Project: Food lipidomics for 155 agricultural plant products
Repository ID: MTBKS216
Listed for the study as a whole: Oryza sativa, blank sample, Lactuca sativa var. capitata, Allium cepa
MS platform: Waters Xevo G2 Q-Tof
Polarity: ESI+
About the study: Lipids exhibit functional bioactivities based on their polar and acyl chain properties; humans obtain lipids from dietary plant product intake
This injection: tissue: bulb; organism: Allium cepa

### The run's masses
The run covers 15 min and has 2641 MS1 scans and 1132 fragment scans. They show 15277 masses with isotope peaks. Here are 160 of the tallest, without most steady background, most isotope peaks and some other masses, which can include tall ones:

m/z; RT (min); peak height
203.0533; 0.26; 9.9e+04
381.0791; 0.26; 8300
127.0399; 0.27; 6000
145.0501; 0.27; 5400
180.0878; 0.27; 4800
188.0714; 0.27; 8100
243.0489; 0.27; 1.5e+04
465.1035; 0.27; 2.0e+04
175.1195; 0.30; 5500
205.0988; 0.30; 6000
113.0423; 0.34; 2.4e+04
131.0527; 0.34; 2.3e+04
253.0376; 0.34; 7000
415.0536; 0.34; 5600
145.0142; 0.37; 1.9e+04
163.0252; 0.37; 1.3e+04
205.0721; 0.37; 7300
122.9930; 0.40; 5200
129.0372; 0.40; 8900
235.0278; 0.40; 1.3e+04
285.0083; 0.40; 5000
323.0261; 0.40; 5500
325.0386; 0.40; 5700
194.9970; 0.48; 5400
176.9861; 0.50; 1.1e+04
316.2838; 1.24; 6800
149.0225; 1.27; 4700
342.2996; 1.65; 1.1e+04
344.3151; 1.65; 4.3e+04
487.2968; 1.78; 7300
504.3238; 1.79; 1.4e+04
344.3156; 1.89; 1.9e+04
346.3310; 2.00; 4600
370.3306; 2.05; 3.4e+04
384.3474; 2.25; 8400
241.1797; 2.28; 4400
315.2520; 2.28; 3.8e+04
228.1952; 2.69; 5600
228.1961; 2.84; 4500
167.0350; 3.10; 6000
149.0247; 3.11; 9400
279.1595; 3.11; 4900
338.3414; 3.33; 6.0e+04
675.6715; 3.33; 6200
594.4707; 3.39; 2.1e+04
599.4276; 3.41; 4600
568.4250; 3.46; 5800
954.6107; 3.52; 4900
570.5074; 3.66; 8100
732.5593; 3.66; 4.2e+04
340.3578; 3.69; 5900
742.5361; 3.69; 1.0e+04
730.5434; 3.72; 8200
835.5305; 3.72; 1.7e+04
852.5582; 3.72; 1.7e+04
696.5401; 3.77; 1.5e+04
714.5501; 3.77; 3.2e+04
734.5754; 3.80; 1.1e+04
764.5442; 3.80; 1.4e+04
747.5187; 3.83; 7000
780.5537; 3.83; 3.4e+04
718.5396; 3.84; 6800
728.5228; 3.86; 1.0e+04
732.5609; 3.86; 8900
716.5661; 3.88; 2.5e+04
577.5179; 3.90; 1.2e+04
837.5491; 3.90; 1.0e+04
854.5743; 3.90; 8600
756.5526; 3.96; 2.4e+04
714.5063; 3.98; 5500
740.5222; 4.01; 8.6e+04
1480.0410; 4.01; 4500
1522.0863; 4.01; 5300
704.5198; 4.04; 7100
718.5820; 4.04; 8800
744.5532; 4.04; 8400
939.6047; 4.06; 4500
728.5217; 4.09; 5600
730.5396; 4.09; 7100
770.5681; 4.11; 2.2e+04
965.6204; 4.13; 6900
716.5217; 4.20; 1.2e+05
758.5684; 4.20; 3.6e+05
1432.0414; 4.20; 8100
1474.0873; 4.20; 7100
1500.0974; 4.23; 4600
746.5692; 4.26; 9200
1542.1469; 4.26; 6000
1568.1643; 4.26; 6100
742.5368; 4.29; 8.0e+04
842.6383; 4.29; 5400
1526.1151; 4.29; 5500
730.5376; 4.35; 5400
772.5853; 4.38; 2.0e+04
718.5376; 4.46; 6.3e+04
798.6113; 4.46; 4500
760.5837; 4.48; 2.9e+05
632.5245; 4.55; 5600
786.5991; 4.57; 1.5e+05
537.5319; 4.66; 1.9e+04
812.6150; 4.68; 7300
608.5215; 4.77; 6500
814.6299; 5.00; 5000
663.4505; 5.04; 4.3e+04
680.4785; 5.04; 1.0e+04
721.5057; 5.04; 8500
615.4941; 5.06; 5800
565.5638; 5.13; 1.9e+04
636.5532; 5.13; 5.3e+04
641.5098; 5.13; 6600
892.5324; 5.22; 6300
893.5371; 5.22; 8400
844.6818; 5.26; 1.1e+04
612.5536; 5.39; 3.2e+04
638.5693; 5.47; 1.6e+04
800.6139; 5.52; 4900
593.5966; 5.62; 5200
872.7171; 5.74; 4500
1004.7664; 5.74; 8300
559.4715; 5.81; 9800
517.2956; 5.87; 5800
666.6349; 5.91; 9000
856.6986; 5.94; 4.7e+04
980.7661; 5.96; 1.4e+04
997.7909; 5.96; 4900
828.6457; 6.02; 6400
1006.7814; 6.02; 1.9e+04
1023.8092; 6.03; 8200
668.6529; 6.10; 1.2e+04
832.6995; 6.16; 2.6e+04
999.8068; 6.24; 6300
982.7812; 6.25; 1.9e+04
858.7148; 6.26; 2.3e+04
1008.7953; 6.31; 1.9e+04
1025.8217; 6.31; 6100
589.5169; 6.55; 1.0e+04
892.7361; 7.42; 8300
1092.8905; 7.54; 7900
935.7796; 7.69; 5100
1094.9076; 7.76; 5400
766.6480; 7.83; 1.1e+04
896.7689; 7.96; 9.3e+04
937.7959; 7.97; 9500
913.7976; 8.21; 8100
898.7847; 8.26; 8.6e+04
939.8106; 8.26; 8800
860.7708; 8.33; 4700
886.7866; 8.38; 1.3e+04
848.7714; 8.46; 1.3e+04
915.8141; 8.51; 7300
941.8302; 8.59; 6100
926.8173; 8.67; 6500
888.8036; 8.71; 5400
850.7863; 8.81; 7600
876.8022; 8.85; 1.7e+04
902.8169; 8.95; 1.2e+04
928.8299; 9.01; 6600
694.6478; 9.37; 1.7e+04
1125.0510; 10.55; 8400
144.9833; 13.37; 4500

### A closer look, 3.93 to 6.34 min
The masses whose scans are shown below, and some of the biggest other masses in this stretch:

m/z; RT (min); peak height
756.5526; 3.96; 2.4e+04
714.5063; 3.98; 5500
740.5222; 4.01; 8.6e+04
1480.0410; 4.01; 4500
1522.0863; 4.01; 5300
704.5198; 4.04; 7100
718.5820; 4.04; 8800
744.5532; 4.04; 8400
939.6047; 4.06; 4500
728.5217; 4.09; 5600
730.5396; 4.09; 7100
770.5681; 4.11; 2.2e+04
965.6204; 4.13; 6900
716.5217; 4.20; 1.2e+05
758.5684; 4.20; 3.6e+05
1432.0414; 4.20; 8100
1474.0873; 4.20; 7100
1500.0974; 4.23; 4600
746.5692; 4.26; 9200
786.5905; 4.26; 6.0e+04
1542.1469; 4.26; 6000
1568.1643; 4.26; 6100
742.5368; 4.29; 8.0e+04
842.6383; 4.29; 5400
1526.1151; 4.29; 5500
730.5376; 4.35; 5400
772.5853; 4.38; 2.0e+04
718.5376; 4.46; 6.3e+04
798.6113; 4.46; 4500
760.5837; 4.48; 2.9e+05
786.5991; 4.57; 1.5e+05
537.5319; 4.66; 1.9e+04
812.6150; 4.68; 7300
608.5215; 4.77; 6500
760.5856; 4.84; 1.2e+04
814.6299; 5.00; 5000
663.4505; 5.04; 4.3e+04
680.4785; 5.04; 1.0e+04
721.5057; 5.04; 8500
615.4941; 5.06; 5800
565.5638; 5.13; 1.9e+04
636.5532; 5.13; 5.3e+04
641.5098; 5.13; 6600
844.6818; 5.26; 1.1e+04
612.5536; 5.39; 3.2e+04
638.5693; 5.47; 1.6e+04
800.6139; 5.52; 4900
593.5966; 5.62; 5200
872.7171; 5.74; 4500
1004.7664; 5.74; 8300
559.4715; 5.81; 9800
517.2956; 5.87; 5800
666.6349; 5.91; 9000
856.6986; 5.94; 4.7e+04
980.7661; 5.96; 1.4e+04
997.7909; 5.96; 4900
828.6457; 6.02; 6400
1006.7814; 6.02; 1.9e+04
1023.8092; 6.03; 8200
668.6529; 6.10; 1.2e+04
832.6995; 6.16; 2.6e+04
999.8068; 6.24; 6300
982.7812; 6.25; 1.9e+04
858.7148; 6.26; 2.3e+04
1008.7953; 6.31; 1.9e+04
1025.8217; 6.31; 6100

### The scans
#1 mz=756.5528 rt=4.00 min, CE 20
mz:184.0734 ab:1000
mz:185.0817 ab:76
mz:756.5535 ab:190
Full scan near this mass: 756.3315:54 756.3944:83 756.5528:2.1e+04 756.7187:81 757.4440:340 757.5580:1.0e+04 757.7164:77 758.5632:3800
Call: Ion C42H79NO8P+, likely [M+H]+ of C42H78NO8P; structure open.
Fragment ions: 184.0734: C5H15NO4P+ | 185.0817: C9H13O4+ | 756.5535: C42H79NO8P+ precursor

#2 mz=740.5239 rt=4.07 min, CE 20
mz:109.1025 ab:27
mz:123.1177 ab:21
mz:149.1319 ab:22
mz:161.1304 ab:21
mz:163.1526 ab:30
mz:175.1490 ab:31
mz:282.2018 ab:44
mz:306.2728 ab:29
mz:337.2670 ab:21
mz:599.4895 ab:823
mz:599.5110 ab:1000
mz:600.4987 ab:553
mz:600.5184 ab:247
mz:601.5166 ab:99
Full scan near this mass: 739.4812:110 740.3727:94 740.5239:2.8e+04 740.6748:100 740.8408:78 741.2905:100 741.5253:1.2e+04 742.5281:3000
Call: Lipid: PE 36:4 (C41H74NO8P, [M+H]+). Sum composition; the individual chains are not resolved.
Fragment ions: 600.4987: C38H66NO4+ (loss of C3H9O4P)

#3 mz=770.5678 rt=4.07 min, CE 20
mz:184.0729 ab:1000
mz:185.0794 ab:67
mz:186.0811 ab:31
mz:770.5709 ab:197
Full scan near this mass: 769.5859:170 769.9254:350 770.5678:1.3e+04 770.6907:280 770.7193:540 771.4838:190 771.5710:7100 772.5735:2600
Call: Ion C43H81NO8P+, likely [M+H]+ of C43H80NO8P; structure open. A better scan would help confirm this.
Fragment ions: 184.0729: C5H15NO4P+ | 185.0794: C9H13O4+ | 770.5709: C43H81NO8P+ precursor

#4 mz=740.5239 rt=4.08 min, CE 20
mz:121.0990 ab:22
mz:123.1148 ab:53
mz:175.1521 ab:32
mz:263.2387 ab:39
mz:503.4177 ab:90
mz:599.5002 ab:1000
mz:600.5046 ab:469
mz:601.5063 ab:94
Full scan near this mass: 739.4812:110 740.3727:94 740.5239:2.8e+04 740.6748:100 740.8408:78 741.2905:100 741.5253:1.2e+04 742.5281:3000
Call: [M+H]+ of PE 36:4, C41H74NO8P (rule-based lipid annotation). Sum composition; the individual chains are not resolved.
Fragment ions: 599.5002: C39H67O4+ (loss of C2H8NO4P)

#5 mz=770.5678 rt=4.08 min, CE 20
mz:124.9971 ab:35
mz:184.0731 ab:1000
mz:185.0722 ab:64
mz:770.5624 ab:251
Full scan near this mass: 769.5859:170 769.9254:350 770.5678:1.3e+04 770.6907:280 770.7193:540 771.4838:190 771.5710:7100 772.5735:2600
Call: Ion C43H81NO8P+, likely [M+H]+ of C43H80NO8P; structure open. Class: Glycerophospholipids.
Fragment ions: 184.0731: C5H15NO4P+ | 770.5624: C43H81NO8P+ precursor

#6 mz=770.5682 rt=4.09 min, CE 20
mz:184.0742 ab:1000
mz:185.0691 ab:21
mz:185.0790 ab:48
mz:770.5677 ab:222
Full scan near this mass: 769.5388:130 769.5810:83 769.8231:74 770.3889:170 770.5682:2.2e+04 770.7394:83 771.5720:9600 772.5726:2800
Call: Ion C43H81NO8P+, likely [M+H]+ of C43H80NO8P; structure open. Class: Glycerophospholipids.

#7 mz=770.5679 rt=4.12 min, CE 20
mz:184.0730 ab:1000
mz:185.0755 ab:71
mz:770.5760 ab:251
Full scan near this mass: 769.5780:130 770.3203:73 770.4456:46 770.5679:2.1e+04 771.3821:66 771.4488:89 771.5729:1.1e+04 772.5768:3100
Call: Tentative composition C43H81NO8P+.
Fragment ions: 184.0730: C5H15NO4P+ | 770.5760: C43H81NO8P+ precursor

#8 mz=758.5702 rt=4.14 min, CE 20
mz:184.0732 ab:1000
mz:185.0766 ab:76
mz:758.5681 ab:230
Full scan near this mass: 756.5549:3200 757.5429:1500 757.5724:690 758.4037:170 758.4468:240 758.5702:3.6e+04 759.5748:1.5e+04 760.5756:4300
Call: A weak lead: PC 34:2, C42H80NO8P, [M+H]+.
Fragment ions: 184.0732: C5H15NO4P+ | 758.5681: C42H81NO8P+ precursor

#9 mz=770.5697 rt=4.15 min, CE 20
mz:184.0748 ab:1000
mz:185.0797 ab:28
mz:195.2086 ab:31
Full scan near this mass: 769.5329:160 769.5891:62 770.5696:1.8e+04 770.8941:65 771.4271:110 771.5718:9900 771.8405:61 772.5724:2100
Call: Ion C43H81NO8P+, likely [M+H]+ of C43H80NO8P; structure open. Class: Glycerophospholipids.

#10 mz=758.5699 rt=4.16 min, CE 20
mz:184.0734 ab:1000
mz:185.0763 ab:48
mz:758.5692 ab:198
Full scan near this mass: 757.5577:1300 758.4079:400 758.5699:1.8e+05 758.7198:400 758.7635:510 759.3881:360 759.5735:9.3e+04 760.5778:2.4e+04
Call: A weak lead: PC 34:2, C42H80NO8P, [M+H]+.
Fragment ions: 184.0734: C5H15NO4P+ | 758.5692: C42H81NO8P+ precursor

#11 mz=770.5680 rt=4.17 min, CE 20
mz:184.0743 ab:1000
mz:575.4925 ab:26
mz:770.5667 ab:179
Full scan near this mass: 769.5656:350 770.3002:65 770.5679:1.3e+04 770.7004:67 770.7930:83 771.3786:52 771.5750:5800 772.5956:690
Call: Tentative composition C43H81NO8P+. Class: Glycerophospholipids.

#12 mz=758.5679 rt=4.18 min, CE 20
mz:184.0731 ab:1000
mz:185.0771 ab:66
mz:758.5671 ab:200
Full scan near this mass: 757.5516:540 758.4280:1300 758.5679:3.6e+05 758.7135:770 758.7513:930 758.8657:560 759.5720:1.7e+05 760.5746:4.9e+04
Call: Likely the lipid PC 34:2 (C42H80NO8P, [M+H]+).
Fragment ions: 184.0731: C5H15NO4P+ | 758.5671: C42H81NO8P+ precursor

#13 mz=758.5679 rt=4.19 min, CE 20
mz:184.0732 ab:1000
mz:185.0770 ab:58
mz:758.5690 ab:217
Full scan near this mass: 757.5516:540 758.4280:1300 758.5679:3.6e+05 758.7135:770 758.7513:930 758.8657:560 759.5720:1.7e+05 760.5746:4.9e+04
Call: A weak lead: PC 34:2, C42H80NO8P, [M+H]+.
Fragment ions: 184.0732: C5H15NO4P+ | 758.5690: C42H81NO8P+ precursor

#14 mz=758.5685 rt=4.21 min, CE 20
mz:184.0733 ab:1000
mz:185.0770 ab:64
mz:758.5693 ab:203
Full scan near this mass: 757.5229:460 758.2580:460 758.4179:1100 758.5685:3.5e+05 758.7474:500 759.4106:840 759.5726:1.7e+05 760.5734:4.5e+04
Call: A weak lead: PC 34:2, C42H80NO8P, [M+H]+.
Fragment ions: 184.0733: C5H15NO4P+ | 758.5693: C42H81NO8P+ precursor

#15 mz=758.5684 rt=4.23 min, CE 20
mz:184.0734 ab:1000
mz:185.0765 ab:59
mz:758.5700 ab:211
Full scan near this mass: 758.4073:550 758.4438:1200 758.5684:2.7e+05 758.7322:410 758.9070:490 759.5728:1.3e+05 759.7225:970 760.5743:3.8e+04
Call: A weak lead: PC 34:2, C42H80NO8P, [M+H]+.
Fragment ions: 184.0734: C5H15NO4P+ | 758.5700: C42H81NO8P+ precursor

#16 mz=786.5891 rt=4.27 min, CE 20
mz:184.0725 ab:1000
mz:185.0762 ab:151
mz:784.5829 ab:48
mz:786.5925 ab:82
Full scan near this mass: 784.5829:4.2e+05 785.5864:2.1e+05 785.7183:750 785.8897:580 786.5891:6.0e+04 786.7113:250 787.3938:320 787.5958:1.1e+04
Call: Likely the lipid PC 36:3 (C44H82NO8P, [M+H]+). What was isolated is the M+2 isotope of that ion.

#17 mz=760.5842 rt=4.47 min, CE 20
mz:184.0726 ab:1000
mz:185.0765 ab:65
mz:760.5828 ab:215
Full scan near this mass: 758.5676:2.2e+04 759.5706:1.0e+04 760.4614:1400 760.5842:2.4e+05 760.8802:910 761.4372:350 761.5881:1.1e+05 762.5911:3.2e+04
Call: Ion C42H83NO8P+, likely [M+H]+ of C42H82NO8P; structure open. Class: Glycerophospholipids.
Fragment ions: 184.0726: C5H15NO4P+ | 760.5828: C42H83NO8P+ precursor

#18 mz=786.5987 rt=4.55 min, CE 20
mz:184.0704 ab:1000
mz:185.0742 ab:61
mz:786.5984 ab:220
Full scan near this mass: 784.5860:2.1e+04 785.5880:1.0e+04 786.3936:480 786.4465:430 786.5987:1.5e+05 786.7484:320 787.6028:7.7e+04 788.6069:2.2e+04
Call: The ion is C44H85NO8P+. A better scan would help confirm this.

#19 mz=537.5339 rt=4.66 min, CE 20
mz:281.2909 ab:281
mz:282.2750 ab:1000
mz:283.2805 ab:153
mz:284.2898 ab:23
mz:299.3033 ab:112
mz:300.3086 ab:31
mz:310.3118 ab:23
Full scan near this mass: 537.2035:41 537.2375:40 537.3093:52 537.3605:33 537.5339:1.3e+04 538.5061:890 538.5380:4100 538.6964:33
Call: The ion is C34H69N2O2+. A better scan would help confirm this. Some main peaks are unassigned, so the spectrum may be mixed.

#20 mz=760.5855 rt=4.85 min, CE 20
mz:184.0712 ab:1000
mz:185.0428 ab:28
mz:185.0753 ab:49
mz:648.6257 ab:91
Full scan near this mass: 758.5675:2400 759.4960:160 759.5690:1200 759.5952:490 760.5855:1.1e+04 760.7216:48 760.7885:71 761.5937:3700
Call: Level 3: PC 34:1 | C42H82NO8P | [M+H]+. Only the total of carbons and double bonds is known.

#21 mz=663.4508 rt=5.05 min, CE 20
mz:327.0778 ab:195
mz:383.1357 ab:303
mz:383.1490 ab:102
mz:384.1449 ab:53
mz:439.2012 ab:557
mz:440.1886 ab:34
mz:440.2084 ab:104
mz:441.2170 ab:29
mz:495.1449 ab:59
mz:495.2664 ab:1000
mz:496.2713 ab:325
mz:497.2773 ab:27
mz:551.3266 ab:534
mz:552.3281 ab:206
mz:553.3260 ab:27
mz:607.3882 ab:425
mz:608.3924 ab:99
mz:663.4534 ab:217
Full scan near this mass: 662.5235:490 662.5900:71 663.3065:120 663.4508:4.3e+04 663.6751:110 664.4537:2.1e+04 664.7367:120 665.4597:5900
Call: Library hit: Tris(2,4-di-tert-butylphenyl)phosphate; C42H63O4P; [M+H]+; CC(C)(C)c1ccc(OP(=O)(Oc2ccc(C(C)(C)C)cc2C(C)(C)C)Oc2ccc(C(C)(C)C)cc2C(C)(C)C)c(C(C)(C)C)c1.
Fragment ions: 439.2012: C26H32O4P+ | 495.2664: C30H40O4P+ (loss of C12H24) | 551.3266: C34H48O4P+ (loss of C8H16) | 607.3882: C38H56O4P+ (loss of C4H8) | 663.4534: C42H64O4P+ precursor

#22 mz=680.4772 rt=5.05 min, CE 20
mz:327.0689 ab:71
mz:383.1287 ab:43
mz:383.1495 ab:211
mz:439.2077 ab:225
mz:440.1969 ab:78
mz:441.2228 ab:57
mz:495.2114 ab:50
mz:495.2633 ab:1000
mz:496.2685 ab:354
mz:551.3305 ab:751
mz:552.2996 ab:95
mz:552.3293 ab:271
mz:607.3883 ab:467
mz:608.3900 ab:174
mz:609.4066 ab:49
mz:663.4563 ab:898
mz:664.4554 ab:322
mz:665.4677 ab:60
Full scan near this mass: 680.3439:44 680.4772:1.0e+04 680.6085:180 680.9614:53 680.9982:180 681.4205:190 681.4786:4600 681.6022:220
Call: Comes out with scan 21, and together they fit one molecule, C42H63O4P, as [M+H]+ there and [M+NH4]+ here. The ion is then C42H67NO4P+.
Fragment ions: 439.2077: C26H32O4P+ | 440.1969: C25H31NO4P+ | 441.2228: C26H34O4P+ | 495.2633: C30H40O4P+ (loss of C12H27N) | 551.3305: C34H48O4P+ (loss of C8H19N) | 552.3293: C33H47NO4P+ (loss of C9H20) | 607.3883: C38H56O4P+ (loss of C4H11N) | 609.4066: C38H58O4P+ (loss of C4H9N) | 663.4563: C42H64O4P+ (loss of NH3) | 664.4554: C41H63NO4P+ (loss of CH4)

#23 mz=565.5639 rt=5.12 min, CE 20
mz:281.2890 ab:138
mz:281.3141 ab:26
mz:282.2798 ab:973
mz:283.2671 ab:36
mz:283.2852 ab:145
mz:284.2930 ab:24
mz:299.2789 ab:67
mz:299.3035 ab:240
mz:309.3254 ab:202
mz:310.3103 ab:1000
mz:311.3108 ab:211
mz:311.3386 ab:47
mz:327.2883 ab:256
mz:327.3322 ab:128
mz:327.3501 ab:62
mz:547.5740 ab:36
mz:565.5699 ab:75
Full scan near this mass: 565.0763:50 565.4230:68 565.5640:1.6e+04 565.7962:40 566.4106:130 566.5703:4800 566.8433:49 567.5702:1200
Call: Likely N-[2-(hexadecanoylamino)ethyl]octadecanamide, CCCCCCCCCCCCCCCCCC(=O)NCCNC(=O)CCCCCCCCCCCCCCC or a close isomer (C36H72N2O2, [M+H]+).
Fragment ions: 282.2798: C18H36NO+ | 299.3035: C18H39N2O+ | 309.3254: C20H41N2+ | 310.3103: C20H40NO+ | 311.3386: C20H43N2+ | 565.5699: C36H73N2O2+ precursor

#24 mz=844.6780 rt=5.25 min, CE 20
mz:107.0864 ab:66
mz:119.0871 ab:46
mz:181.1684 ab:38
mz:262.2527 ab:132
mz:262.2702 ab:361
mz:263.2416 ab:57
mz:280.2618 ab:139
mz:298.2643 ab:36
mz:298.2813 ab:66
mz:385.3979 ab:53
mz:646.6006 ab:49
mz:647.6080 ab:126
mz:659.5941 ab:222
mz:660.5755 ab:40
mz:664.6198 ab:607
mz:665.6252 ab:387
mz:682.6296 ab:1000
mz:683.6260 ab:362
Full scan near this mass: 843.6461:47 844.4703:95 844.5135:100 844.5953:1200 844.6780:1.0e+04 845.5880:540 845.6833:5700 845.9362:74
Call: Ion C48H94NO10+, likely [M+H]+ of C48H93NO10; structure open. A better scan would help confirm this.
Fragment ions: 107.0864: C8H11+ | 119.0871: C9H11+ | 262.2527: C18H32N+ | 280.2618: C18H34NO+ | 646.6006: C38H80NO6+ (loss of C10H14O4) | 647.6080: C46H79O+ | 660.5755: C38H78NO7+ (loss of C10H16O3) | 664.6198: C42H82NO4+ (loss of C6H12O6) | 665.6252: C46H81O2+ | 682.6296: C42H84NO5+ (loss of C6H10O5)

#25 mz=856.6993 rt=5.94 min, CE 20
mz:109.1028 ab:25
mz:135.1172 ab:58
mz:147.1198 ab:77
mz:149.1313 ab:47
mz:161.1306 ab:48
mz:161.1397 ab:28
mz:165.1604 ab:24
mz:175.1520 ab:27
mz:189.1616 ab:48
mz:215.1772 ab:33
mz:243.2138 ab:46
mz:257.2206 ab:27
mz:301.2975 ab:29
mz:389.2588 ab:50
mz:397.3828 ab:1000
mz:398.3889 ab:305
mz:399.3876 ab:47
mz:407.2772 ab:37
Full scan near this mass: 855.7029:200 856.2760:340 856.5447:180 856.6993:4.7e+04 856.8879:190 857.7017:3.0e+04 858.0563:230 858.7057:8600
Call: C53H90O7, [M+NH4]+: *OCC1OC(OC2CCC3(C)C(=CCC4C3CCC3(C)C(C(C)CCC(CC)C(C)C)CCC43)C2)C(O)C(O)C1O with * = one 18:2 acyl chain or an isomer (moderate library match). Double-bond position and branching are not determined.
Fragment ions: 109.1028: C8H13+ | 135.1172: C10H15+ | 149.1313: C11H17+ | 397.3828: C29H49+

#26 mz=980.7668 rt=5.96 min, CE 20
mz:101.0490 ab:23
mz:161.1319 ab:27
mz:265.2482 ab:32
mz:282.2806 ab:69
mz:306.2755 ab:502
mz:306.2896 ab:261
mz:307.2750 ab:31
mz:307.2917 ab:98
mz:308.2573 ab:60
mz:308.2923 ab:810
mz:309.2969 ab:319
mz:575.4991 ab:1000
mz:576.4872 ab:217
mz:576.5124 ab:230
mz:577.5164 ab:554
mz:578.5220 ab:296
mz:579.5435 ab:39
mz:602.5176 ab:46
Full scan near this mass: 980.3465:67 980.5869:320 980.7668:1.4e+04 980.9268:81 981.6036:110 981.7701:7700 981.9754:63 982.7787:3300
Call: Ion C57H107NO9P+, likely [M+H]+ of C57H106NO9P; structure open. Class: Glycerophospholipids.
Chance of each structure for C57H106NO9P [M+H]+: 0.09 CCCCCC=CCC=CCCCCCCCC(=O)NCCOP(=O)(O)OCC(COC(=O)CCCCCCCCCCCCCCC)OC(=O)CCCCCCCC=CCCCCCCCC | 0.06 CCCC=CCC=CCCCCCCCC(=O)OC(COC(=O)CCCCCCCCCCCCCCCCC)COP(=O)(O)OCCNC(=O)CCCCCCCCCC=CCCCCCC | 0.85 none of these
Fragment ions: 282.2806: C18H36NO+ | 308.2573: C19H34NO2+ | 308.2923: C20H38NO+ | 576.5124: C33H71NO4P+ | 578.5220: C33H73NO4P+ | 602.5176: C38H68NO4+

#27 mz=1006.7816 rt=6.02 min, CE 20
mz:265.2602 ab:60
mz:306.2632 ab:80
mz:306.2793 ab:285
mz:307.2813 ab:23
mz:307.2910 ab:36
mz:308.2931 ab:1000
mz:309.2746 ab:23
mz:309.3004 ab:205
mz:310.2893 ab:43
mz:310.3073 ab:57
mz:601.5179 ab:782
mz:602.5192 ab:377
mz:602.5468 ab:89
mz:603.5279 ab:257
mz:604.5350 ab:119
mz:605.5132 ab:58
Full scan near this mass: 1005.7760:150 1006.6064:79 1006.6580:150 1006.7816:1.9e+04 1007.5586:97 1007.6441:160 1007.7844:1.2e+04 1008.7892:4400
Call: Ion C59H109NO9P+, likely [M+H]+ of C59H108NO9P; structure open.
Chance of each structure for C59H108NO9P [M+H]+: 0.26 CCCCCC=CCC=CCCCCCCCC(=O)OC(COC(=O)CCCCCCCC=CCCCCCCCC)COP(=O)(O)OCCNC(=O)CCCCCCCC=CCCCCCCCC | 0.03 CCCC=CCC=CCCCCCCCC(=O)OCC(COP(=O)(O)OCCNC(=O)CCCCCCCC=CCCCCCCCC)OC(=O)CCCCCCCCCC=CCCCCCCCC | 0.71 none of these
Fragment ions: 306.2632: C16H36NO4+ | 306.2793: C20H36NO+ | 308.2931: C20H38NO+ | 310.3073: C20H40NO+ | 601.5179: C39H69O4+ | 605.5132: C38H69O5+

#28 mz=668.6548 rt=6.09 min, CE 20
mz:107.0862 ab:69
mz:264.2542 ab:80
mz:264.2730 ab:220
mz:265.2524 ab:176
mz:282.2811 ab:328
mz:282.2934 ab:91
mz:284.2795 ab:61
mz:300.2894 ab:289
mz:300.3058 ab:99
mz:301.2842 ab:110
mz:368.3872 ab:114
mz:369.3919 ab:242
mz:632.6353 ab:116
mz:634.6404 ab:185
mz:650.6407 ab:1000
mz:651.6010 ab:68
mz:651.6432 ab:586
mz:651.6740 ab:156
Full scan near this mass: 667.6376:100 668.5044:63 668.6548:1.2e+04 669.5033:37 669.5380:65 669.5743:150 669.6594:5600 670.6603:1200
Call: Ion C42H86NO4+, likely [M+H]+ of C42H85NO4; structure open. Class: Sphingolipids.
Fragment ions: 107.0862: C8H11+ | 265.2524: C18H33O+ | 282.2811: C18H36NO+ | 300.2894: C18H38NO2+ | 368.3872: C24H50NO+ | 632.6353: C42H82NO2+ (loss of 2 H2O) | 650.6407: C42H84NO3+ (loss of H2O)

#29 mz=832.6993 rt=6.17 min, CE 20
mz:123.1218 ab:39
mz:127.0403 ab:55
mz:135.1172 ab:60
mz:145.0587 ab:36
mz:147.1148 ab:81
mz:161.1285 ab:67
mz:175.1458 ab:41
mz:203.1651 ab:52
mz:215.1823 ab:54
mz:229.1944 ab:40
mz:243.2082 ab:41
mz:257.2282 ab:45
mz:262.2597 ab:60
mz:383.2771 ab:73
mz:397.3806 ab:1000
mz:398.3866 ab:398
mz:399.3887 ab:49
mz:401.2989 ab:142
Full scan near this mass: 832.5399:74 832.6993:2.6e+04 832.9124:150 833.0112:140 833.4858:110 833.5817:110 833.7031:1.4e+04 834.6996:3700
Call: [M+NH4]+ of C51H90O7. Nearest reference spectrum Sitoindoside I, CCCCCCCCCCCCCCCC(=O)OCC1OC(OC2CCC3(C)C(=CCC4C3CCC3(C)C(C(C)CCC(CC)C(C)C)CCC43)C2)C(O)C(O)C1O; the fit is partial, so an isomer is as likely. Branching and double-bond position are not determined by this spectrum.
Fragment ions: 127.0403: C6H7O3+ | 135.1172: C10H15+ | 229.1944: C17H25+ | 243.2082: C18H27+ | 257.2282: C19H29+ | 397.3806: C29H49+

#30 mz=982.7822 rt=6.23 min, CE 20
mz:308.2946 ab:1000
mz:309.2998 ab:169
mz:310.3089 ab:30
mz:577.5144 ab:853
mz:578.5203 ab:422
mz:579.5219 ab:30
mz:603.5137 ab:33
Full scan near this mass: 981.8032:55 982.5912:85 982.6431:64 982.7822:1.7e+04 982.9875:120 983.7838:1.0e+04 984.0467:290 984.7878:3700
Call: Ion C57H109NO9P+, likely [M+H]+ of C57H108NO9P; structure open.
Chance of each structure for C57H108NO9P [M+H]+: 0.12 CCCCCCCCC=CCCCCCCCC(=O)NCCOP(=O)(O)OCC(COC(=O)CCCCCCCCCCCCCCC)OC(=O)CCCCCCCC=CCCCCCCCC | 0.12 CCCCCCCCC=CCCCCCCCC(=O)NCCOP(=O)(O)OCC(COC(=O)CCCCCCCC=CCCCCCCCC)OC(=O)CCCCCCCCCCCCCCC | 0.04 CCCCC=CCCCCCCCC(=O)OC(COC(=O)CCCCCCCCCCCCCCCCCCC)COP(=O)(O)OCCNC(=O)CCCCCCCCCC=CCCCCCC | 0.72 none of these
Fragment ions: 308.2946: C20H38NO+

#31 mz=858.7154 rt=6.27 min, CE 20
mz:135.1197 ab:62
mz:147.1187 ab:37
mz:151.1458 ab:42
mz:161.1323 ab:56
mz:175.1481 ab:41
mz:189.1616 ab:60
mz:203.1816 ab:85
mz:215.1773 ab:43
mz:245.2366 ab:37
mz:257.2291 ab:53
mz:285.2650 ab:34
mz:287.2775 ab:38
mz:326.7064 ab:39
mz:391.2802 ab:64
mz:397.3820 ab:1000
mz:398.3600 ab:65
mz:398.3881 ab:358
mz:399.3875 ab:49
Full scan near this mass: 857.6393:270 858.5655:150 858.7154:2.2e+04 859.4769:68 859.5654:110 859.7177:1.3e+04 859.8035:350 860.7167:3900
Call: Likely Sitoindoside II, CCCCCCCCC=CCCCCCCCC(=O)OCC1OC(OC2CCC3(C)C(=CCC4C3CCC3(C)C(C(C)CCC(CC)C(C)C)CCC43)C2)C(O)C(O)C1O or a close isomer (C53H92O7, [M+NH4]+). Class: Steroids and steroid derivatives.
Chance of each structure for C53H92O7 [M+NH4]+: 0.37 Sitoindoside II, CCCCCCCCC=CCCCCCCCC(=O)OCC1OC(OC2CCC3(C)C(=CCC4C3CCC3(C)C(C(C)CCC(CC)C(C)C)CCC43)C2)C(O)C(O)C1O | 0.07 CCCCCCCCCCCCCCCCCCC(=O)OCC1OC(OC2CCC3(C)C(=CCC4C3CCC3(C)C(C(C)C=CC(C)C(C)C)CCC43)C2)C(O)C(O)C1O | 0.03 CCCCCCCCCC=CCCCCCCCC(=O)OCC1OC(OC2CCC3(C)C(=CCC4C3CCC3(C)C(C(C)CCC(C)C(C)C)CCC43)C2)C(O)C(O)C1O | 0.53 none of these
Fragment ions: 161.1323: C12H17+ | 175.1481: C13H19+ | 203.1816: C15H23+ | 215.1773: C16H23+ | 257.2291: C19H29+ | 391.2802: C24H39O4+ | 397.3820: C29H49+ | 398.3600: C24H48NO3+

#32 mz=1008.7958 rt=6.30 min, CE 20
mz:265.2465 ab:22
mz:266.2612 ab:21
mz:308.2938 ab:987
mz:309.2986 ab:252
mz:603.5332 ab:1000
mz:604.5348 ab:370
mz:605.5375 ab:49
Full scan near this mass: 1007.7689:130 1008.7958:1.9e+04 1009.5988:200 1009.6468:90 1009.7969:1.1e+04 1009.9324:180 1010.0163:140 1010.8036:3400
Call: Ion C59H111NO9P+, likely [M+H]+ of C59H110NO9P; structure open.
Fragment ions: 308.2938: C20H38NO+

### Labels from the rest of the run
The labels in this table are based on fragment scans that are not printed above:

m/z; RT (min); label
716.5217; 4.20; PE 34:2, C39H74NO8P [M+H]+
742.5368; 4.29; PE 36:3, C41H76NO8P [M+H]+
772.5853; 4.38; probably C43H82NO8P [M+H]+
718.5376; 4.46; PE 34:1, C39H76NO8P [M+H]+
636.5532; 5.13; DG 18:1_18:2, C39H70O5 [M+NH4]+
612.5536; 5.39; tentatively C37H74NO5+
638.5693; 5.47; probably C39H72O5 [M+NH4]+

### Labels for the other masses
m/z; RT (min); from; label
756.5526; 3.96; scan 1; probably C42H78NO8P [M+H]+
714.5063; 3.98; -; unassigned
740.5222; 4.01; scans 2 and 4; PE 36:4, C41H74NO8P [M+H]+
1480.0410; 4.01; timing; probably [2M+H]+ of the molecule that gives 740.5222 (PE 36:4)
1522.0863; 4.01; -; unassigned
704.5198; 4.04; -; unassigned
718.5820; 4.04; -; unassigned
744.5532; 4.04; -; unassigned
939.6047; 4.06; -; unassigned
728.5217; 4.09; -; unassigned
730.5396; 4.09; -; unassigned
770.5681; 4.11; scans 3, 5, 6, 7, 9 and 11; probably C43H80NO8P [M+H]+
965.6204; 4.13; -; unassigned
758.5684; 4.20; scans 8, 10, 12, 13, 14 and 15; likely PC 34:2, C42H80NO8P [M+H]+
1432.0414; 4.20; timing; probably [2M+H]+ of the molecule that gives 716.5217 (PE 34:2)
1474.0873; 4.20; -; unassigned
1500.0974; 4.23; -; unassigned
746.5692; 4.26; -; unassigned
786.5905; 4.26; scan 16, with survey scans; probably an isotope peak of 784.5834
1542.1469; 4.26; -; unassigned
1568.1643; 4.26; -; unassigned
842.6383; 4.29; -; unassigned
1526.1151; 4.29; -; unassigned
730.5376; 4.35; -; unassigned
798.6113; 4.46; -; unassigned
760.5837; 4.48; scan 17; probably C42H82NO8P [M+H]+
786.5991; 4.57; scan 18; probably C44H85NO8P+
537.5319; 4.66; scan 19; probably C34H69N2O2+ (the spectrum may be mixed)
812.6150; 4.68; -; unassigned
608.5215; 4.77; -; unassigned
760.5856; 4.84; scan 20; PC 34:1, C42H82NO8P [M+H]+
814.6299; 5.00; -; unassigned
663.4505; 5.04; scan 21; putatively Tris(2,4-di-tert-butylphenyl)phosphate, C42H63O4P [M+H]+, usually a lab contaminant
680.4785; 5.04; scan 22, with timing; probably [M+NH4]+ of the molecule that gives 663.4505 (putatively Tris(2,4-di-tert-butylphenyl)phosphate), usually a lab contaminant
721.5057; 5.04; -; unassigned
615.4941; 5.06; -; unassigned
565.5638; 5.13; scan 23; likely N-[2-(hexadecanoylamino)ethyl]octadecanamide or an isomer, C36H72N2O2 [M+H]+, usually a lab contaminant
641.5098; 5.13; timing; probably [M+Na]+ of the molecule that gives 636.5532 (DG 18:1_18:2)
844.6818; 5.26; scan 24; probably C48H93NO10 [M+H]+
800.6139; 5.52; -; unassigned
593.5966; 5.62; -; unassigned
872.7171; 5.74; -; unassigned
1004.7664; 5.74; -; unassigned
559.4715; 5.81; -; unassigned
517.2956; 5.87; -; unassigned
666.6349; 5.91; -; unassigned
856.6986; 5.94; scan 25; probably C53H90O7 [M+NH4]+
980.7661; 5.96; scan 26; probably C57H106NO9P [M+H]+
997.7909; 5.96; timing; probably [M+NH4]+ of the molecule that gives 980.7661 (C57H106NO9P)
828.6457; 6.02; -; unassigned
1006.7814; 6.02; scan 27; probably C59H108NO9P [M+H]+
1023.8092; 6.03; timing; probably [M+NH4]+ of the molecule that gives 1006.7814 (C59H108NO9P)
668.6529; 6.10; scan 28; probably C42H85NO4 [M+H]+
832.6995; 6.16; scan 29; tentatively Sitoindoside I or an isomer, C51H90O7 [M+NH4]+
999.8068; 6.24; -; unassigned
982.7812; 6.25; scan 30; probably C57H108NO9P [M+H]+
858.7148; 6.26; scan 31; likely Sitoindoside II or an isomer, C53H92O7 [M+NH4]+
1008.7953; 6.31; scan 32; probably C59H110NO9P [M+H]+
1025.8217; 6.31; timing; probably [M+NH4]+ of the molecule that gives 1008.7953 (C59H110NO9P)

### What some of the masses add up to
- At 4.01 min, 2 masses probably come from one molecule, PE 36:4 (C41H74NO8P): 740.5222 [M+H]+ and 1480.0410 [2M+H]+.
- At 4.20 min, 2 masses probably come from one molecule, PE 34:2 (C39H74NO8P): 716.5217 [M+H]+ and 1432.0414 [2M+H]+.
- At 5.04 min, 2 masses probably come from one molecule, putatively Tris(2,4-di-tert-butylphenyl)phosphate (C42H63O4P), usually a lab contaminant: 663.4505 [M+H]+ and 680.4785 [M+NH4]+.
- At 5.13 min, 2 masses probably come from one molecule, DG 18:1_18:2 (C39H70O5): 636.5532 [M+NH4]+ and 641.5098 [M+Na]+.
- At 5.96 min, 2 masses probably come from one molecule, C57H106NO9P: 980.7661 [M+H]+ and 997.7909 [M+NH4]+.
- At 6.02 min, 2 masses probably come from one molecule, C59H108NO9P: 1006.7814 [M+H]+ and 1023.8092 [M+NH4]+.
- At 6.31 min, 2 masses probably come from one molecule, C59H110NO9P: 1008.7953 [M+H]+ and 1025.8217 [M+NH4]+.